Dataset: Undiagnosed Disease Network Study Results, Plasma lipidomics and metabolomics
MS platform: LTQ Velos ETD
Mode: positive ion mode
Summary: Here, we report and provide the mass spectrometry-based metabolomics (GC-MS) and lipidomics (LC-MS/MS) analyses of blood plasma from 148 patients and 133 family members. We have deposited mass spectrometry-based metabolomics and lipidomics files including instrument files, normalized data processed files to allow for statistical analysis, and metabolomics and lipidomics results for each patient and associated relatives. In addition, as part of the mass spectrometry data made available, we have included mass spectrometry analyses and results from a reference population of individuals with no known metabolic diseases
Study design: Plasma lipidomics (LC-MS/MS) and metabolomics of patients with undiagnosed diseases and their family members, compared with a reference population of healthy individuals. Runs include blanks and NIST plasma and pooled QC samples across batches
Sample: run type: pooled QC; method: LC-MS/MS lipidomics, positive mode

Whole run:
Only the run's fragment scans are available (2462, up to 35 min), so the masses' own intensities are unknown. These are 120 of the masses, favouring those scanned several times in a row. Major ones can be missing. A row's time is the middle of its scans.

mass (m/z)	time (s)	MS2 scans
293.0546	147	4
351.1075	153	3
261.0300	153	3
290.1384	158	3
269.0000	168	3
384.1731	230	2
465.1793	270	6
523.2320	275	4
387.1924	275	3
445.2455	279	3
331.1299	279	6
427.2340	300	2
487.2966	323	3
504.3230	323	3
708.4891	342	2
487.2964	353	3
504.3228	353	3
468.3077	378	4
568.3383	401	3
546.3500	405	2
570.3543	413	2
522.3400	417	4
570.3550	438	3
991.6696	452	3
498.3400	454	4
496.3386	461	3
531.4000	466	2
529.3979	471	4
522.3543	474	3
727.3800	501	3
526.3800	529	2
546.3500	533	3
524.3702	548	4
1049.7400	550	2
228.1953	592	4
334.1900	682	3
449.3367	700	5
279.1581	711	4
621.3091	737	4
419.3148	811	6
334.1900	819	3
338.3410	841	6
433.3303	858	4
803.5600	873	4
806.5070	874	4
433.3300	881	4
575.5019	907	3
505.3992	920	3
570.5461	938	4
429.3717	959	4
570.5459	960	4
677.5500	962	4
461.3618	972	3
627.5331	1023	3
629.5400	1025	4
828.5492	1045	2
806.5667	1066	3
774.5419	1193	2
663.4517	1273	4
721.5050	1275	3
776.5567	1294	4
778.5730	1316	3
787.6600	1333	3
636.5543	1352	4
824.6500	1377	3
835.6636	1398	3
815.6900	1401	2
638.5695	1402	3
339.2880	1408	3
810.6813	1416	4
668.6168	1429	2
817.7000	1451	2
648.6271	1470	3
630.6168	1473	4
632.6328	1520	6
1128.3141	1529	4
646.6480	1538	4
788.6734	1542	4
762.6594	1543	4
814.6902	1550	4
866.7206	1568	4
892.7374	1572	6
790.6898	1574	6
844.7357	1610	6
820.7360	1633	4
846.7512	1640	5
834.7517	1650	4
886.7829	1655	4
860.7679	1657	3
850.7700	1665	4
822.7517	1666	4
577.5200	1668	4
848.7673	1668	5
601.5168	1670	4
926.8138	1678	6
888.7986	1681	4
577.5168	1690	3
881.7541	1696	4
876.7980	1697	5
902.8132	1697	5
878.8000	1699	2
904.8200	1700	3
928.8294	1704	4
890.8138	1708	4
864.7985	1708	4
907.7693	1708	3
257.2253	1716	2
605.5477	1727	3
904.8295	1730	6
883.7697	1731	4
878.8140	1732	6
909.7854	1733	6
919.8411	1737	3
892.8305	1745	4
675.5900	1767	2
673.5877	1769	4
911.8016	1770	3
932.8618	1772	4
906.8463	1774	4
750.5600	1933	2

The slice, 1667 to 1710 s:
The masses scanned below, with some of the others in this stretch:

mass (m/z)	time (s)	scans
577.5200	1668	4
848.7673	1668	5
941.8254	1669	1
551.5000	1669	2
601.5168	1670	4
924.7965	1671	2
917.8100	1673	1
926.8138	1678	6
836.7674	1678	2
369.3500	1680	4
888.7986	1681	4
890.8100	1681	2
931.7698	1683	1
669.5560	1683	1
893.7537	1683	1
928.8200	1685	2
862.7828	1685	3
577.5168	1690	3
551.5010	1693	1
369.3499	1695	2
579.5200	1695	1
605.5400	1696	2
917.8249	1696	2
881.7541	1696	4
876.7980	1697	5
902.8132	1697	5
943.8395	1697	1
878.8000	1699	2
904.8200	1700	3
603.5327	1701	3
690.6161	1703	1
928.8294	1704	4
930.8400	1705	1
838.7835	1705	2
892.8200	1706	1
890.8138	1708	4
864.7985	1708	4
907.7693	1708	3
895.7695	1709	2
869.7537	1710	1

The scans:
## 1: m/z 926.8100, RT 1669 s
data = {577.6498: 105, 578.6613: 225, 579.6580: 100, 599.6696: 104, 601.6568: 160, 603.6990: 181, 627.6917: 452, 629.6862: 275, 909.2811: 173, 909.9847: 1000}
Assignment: Best ion formula, uncertain: C59H108NO6+. This scan alone may not settle the call.

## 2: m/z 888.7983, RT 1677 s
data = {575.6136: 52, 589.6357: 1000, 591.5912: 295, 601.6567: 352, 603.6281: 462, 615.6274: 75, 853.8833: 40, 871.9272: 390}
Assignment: Best ion formula, uncertain: C56H106NO6+.

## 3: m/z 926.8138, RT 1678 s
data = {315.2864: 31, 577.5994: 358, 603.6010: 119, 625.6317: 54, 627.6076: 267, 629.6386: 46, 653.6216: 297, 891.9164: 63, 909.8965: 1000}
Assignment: Best ion formula, uncertain: C59H108NO6+. Much of the strong signal is not assigned to this ion.

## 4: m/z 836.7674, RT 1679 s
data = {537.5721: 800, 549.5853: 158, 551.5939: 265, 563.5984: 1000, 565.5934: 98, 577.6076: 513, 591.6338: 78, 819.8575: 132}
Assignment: Best ion formula, uncertain: C52H102NO6+. This scan alone may not settle the call.

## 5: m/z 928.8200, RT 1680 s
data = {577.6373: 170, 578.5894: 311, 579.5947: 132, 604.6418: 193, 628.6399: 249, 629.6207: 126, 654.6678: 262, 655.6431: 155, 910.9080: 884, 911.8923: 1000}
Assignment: Composition C59H108NO6+; not identified further. What was isolated is the M+2 isotope of that ion.

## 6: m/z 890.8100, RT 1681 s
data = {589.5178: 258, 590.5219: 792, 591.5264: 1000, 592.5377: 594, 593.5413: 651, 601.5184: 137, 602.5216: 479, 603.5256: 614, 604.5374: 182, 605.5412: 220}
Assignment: Composition C56H106NO6+; not identified further. What was isolated is the M+2 isotope of that ion.

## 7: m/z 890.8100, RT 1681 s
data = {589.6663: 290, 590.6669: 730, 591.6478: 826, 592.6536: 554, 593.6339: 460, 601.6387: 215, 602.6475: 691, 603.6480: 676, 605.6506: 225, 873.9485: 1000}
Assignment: Best ion formula, uncertain: C56H108NO6+. This scan alone may not settle the call.

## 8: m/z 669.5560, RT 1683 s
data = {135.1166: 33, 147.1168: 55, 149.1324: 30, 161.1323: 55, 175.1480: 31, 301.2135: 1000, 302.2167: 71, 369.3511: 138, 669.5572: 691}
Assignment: Tentatively the lipid CE 18:3 (C45H74O2, [M+Na]+).
Fragment ions:
  669.5572 C45H74NaO2+ (precursor)
  369.3511 C27H45+
  301.2135 C18H30NaO2+
  161.1323 C12H17+
  147.1168 C11H15+

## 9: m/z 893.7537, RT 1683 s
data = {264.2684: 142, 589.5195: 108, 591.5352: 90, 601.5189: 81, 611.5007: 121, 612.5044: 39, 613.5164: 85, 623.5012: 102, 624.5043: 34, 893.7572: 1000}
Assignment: Composition C56H102NaO6+; not identified further. Class: Glycerolipids.
Fragment ions:
  893.7572 C56H102NaO6+ (precursor)
  623.5012 C39H68NaO4+
  601.5189 C39H69O4+
  591.5352 C38H71O4+
  589.5195 C38H69O4+

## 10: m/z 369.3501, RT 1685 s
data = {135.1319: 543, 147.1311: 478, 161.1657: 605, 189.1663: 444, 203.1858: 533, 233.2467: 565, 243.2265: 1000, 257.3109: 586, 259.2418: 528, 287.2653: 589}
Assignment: Best ion formula, uncertain: C27H45+. This scan alone may not settle the call. Much of the strong signal is not assigned to this ion.

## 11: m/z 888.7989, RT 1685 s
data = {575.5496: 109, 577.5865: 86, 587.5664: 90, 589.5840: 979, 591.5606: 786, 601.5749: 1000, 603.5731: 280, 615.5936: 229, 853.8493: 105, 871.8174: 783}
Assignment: Best ion formula, uncertain: C56H106NO6+.

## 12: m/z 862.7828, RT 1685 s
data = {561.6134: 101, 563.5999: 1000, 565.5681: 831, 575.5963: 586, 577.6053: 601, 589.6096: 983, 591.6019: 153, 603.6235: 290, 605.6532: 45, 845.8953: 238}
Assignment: Composition C54H104NO6+; not identified further. This scan alone may not settle the call.

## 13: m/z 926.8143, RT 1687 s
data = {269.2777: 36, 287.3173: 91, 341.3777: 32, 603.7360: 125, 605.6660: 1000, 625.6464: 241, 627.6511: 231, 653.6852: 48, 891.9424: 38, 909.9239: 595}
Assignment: Composition C59H108NO6+; not identified further. This scan alone may not settle the call.

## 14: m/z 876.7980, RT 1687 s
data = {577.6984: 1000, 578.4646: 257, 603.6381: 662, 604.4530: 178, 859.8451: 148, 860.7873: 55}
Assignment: Composition C55H106NO6+; not identified further. This scan alone may not settle the call.

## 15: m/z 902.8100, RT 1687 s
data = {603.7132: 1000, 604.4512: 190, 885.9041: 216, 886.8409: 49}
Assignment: Best ion formula, uncertain: C57H108NO6+. This scan alone may not settle the call.

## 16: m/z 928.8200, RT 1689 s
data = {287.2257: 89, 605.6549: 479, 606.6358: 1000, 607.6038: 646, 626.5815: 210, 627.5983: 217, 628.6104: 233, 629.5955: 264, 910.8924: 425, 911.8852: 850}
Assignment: Composition C59H108NO6+; not identified further. What was isolated is the M+2 isotope of that ion.

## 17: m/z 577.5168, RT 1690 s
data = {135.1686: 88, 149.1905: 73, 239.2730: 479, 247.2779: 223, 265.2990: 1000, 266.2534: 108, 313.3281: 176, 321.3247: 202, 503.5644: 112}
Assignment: Composition C37H69O4+; not identified further. This scan alone may not settle the call.

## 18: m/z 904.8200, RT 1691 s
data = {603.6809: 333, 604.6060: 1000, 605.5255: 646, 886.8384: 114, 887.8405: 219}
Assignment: Best ion formula, uncertain: C57H108NO6+. What was isolated is the M+2 isotope of that ion.

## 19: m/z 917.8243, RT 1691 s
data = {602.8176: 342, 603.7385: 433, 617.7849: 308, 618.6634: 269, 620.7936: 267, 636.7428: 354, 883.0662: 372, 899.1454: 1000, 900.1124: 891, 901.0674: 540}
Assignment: Best ion formula, uncertain: C57H109N2O6+. This scan alone may not settle the call.

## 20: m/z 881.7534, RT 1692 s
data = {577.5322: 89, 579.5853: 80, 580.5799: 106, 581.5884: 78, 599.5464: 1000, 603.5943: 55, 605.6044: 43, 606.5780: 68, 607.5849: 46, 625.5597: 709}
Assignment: Best ion formula, uncertain: C55H102NaO6+. This ion alone may not settle the call.

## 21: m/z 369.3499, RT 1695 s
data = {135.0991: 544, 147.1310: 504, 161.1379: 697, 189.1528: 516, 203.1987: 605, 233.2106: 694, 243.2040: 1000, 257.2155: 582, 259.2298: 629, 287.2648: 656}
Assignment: Best ion formula, uncertain: C27H45+. This scan alone may not settle the call. Much of the strong signal is not assigned to this ion.

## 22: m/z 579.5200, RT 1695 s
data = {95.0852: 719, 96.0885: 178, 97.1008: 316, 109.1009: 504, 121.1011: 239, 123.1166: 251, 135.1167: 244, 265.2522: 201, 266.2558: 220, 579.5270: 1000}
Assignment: Fragments with one fitting formula: 135.1167 C10H15+, 123.1166 C9H15+, 121.1011 C9H13+, 109.1009 C8H13+, 97.1008 C7H13+, 95.0852 C7H11+. Formula: undetermined. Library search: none.

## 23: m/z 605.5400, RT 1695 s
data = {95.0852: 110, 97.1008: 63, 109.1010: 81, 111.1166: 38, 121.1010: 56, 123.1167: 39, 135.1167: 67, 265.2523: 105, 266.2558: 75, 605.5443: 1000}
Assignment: Fragments with one fitting formula: 135.1167 C10H15+, 123.1167 C9H15+, 121.1010 C9H13+, 111.1166 C8H15+, 109.1010 C8H13+, 97.1008 C7H13+, 95.0852 C7H11+. Ranked ion formulas (unconfirmed): C39H74O2P+, score 0.84. Top candidate: [M+H]+ of C39H73O2P. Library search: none.

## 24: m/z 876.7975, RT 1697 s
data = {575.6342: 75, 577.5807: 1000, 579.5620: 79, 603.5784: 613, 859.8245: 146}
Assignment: Composition C55H106NO6+; not identified further. Class: Glycerolipids. This scan alone may not settle the call.

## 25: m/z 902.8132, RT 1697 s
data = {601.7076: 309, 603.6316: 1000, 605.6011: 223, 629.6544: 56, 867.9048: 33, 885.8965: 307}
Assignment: Composition C57H108NO6+; not identified further. This scan alone may not settle the call.

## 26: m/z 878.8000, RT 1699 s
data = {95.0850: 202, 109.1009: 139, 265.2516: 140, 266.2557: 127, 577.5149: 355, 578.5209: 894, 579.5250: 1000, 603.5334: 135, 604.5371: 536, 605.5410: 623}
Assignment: Fragments with one fitting formula: 109.1009 C8H13+, 95.0850 C7H11+. Formula: undetermined. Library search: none.

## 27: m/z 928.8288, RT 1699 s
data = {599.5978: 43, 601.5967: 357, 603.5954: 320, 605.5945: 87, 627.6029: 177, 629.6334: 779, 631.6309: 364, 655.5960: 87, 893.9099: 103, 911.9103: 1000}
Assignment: Best ion formula, uncertain: C59H110NO6+.

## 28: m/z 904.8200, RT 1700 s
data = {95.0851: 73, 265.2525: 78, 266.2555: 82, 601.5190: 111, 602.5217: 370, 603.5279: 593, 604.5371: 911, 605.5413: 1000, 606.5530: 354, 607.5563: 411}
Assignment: Composition C57H108NO6+; not identified further. What was isolated is the M+2 isotope of that ion.

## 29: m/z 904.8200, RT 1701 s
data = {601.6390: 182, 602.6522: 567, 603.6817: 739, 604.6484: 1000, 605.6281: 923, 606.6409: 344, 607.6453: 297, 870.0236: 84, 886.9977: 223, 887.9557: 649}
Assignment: Best ion formula, uncertain: C57H108NO6+. What was isolated is the M+2 isotope of that ion.

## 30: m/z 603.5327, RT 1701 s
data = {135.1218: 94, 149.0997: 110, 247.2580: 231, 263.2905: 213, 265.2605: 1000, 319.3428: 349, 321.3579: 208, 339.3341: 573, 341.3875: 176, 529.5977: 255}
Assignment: Best ion formula, uncertain: C39H71O4+.

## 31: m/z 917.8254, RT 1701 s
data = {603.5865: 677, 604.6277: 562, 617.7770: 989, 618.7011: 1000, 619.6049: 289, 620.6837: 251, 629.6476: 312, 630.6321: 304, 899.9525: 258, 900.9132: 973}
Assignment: Best ion formula, uncertain: C57H109N2O6+. This ion alone may not settle the call.

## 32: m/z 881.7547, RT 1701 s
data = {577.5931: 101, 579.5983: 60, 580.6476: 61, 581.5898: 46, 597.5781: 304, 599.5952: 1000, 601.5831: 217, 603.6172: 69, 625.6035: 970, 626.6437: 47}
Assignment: Ion C55H102NaO6+, likely [M+Na]+ of C55H102O6; structure open. Class: Glycerolipids. This scan alone may not settle the call.
Fragment ions:
  599.5952 C38H79O4+
  597.5781 C38H77O4+
  577.5931 C39H77O2+

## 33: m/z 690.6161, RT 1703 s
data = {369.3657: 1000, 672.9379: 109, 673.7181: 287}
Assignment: Best ion formula, uncertain: C47H80NO2+. This scan alone may not settle the call. Much of the strong signal is not assigned to this ion.

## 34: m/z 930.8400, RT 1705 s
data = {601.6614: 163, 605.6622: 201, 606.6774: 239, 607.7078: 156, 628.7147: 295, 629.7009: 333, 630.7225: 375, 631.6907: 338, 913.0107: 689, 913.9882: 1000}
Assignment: Best ion formula, uncertain: C59H110NO6+. What was isolated is the M+2 isotope of that ion.

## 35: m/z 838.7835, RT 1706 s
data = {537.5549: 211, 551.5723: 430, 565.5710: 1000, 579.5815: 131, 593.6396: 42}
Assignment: Best ion formula, uncertain: C52H104NO6+.

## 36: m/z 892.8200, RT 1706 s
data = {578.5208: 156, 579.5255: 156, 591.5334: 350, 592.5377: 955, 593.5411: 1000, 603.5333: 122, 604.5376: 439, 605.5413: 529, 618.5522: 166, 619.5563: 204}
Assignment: Composition C56H108NO6+; not identified further. What was isolated is the M+2 isotope of that ion.

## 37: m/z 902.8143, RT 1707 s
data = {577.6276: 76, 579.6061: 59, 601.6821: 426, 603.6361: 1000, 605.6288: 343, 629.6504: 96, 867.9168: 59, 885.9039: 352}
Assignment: Composition C57H108NO6+; not identified further. This scan alone may not settle the call.

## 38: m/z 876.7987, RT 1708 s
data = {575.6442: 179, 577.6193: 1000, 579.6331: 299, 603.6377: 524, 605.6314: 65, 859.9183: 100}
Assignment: Elutes with scan 32, and together they fit one molecule, C55H102O6, as [M+Na]+ there and [M+NH4]+ here. That would make the ion C55H106NO6+.

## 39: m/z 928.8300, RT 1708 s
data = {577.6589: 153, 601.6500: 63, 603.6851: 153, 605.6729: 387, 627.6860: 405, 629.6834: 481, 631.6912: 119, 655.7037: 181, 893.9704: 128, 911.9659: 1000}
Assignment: Best ion formula, uncertain: C59H110NO6+.

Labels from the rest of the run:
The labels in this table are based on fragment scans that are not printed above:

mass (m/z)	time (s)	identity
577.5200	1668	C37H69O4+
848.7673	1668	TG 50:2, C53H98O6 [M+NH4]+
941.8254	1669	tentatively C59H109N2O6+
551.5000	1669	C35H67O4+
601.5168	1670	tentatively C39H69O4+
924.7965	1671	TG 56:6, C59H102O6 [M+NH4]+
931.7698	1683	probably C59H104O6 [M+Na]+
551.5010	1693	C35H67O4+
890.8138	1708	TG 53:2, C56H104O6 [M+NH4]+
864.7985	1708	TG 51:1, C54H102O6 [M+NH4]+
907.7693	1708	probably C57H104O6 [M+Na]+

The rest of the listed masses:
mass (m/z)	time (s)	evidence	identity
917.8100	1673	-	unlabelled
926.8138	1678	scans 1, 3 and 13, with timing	probably [M+NH4]+ of the molecule that gives 931.7698 (C59H104O6)
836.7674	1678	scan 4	tentatively C52H102NO6+
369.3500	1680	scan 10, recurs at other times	tentatively C27H45+ (the spectrum may be mixed) (perhaps background, or a peak's tail)
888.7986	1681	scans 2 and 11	tentatively C56H106NO6+
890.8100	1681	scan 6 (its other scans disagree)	perhaps an isotope peak of C56H106NO6+
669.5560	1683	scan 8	tentatively CE 18:3, C45H74O2 [M+Na]+
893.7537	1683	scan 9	C56H102NaO6+
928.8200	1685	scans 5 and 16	perhaps an isotope peak of C59H108NO6+
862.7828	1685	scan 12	probably C54H104NO6+
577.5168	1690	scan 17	probably C37H69O4+
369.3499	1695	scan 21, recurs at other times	tentatively C27H45+ (the spectrum may be mixed) (perhaps background, or a peak's tail)
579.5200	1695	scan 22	unlabelled
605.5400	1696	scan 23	unlabelled
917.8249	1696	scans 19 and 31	tentatively C57H109N2O6+
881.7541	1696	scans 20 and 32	probably C55H102O6 [M+Na]+
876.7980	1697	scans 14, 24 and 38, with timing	probably [M+NH4]+ of the molecule that gives 881.7541 (C55H102O6)
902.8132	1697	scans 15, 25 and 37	tentatively C57H108NO6+
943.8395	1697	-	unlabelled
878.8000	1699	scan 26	unlabelled
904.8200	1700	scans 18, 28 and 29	perhaps an isotope peak of C57H108NO6+
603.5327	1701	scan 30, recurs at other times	tentatively C39H71O4+ (perhaps background, or a peak's tail)
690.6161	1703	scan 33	tentatively C47H80NO2+ (the spectrum may be mixed)
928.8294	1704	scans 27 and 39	tentatively C59H110NO6+
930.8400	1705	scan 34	perhaps an isotope peak of C59H110NO6+
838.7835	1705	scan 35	tentatively C52H104NO6+
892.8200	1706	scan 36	perhaps an isotope peak of C56H108NO6+
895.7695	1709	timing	probably [M+Na]+ of the molecule that gives 890.8138 (TG 53:2)
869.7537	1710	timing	probably [M+Na]+ of the molecule that gives 864.7985 (TG 51:1)

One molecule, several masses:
- At 1683 s, 2 masses probably come from one molecule, C59H104O6: 931.7698 [M+Na]+ and 926.8138 [M+NH4]+.
- At 1696 s, 2 masses probably come from one molecule, C55H102O6: 881.7541 [M+Na]+ and 876.7980 [M+NH4]+.
- At 1708 s, 2 masses probably come from one molecule, TG 53:2 (C56H104O6): 890.8138 [M+NH4]+ and 895.7695 [M+Na]+.
- At 1708 s, 2 masses probably come from one molecule, TG 51:1 (C54H102O6): 864.7985 [M+NH4]+ and 869.7537 [M+Na]+.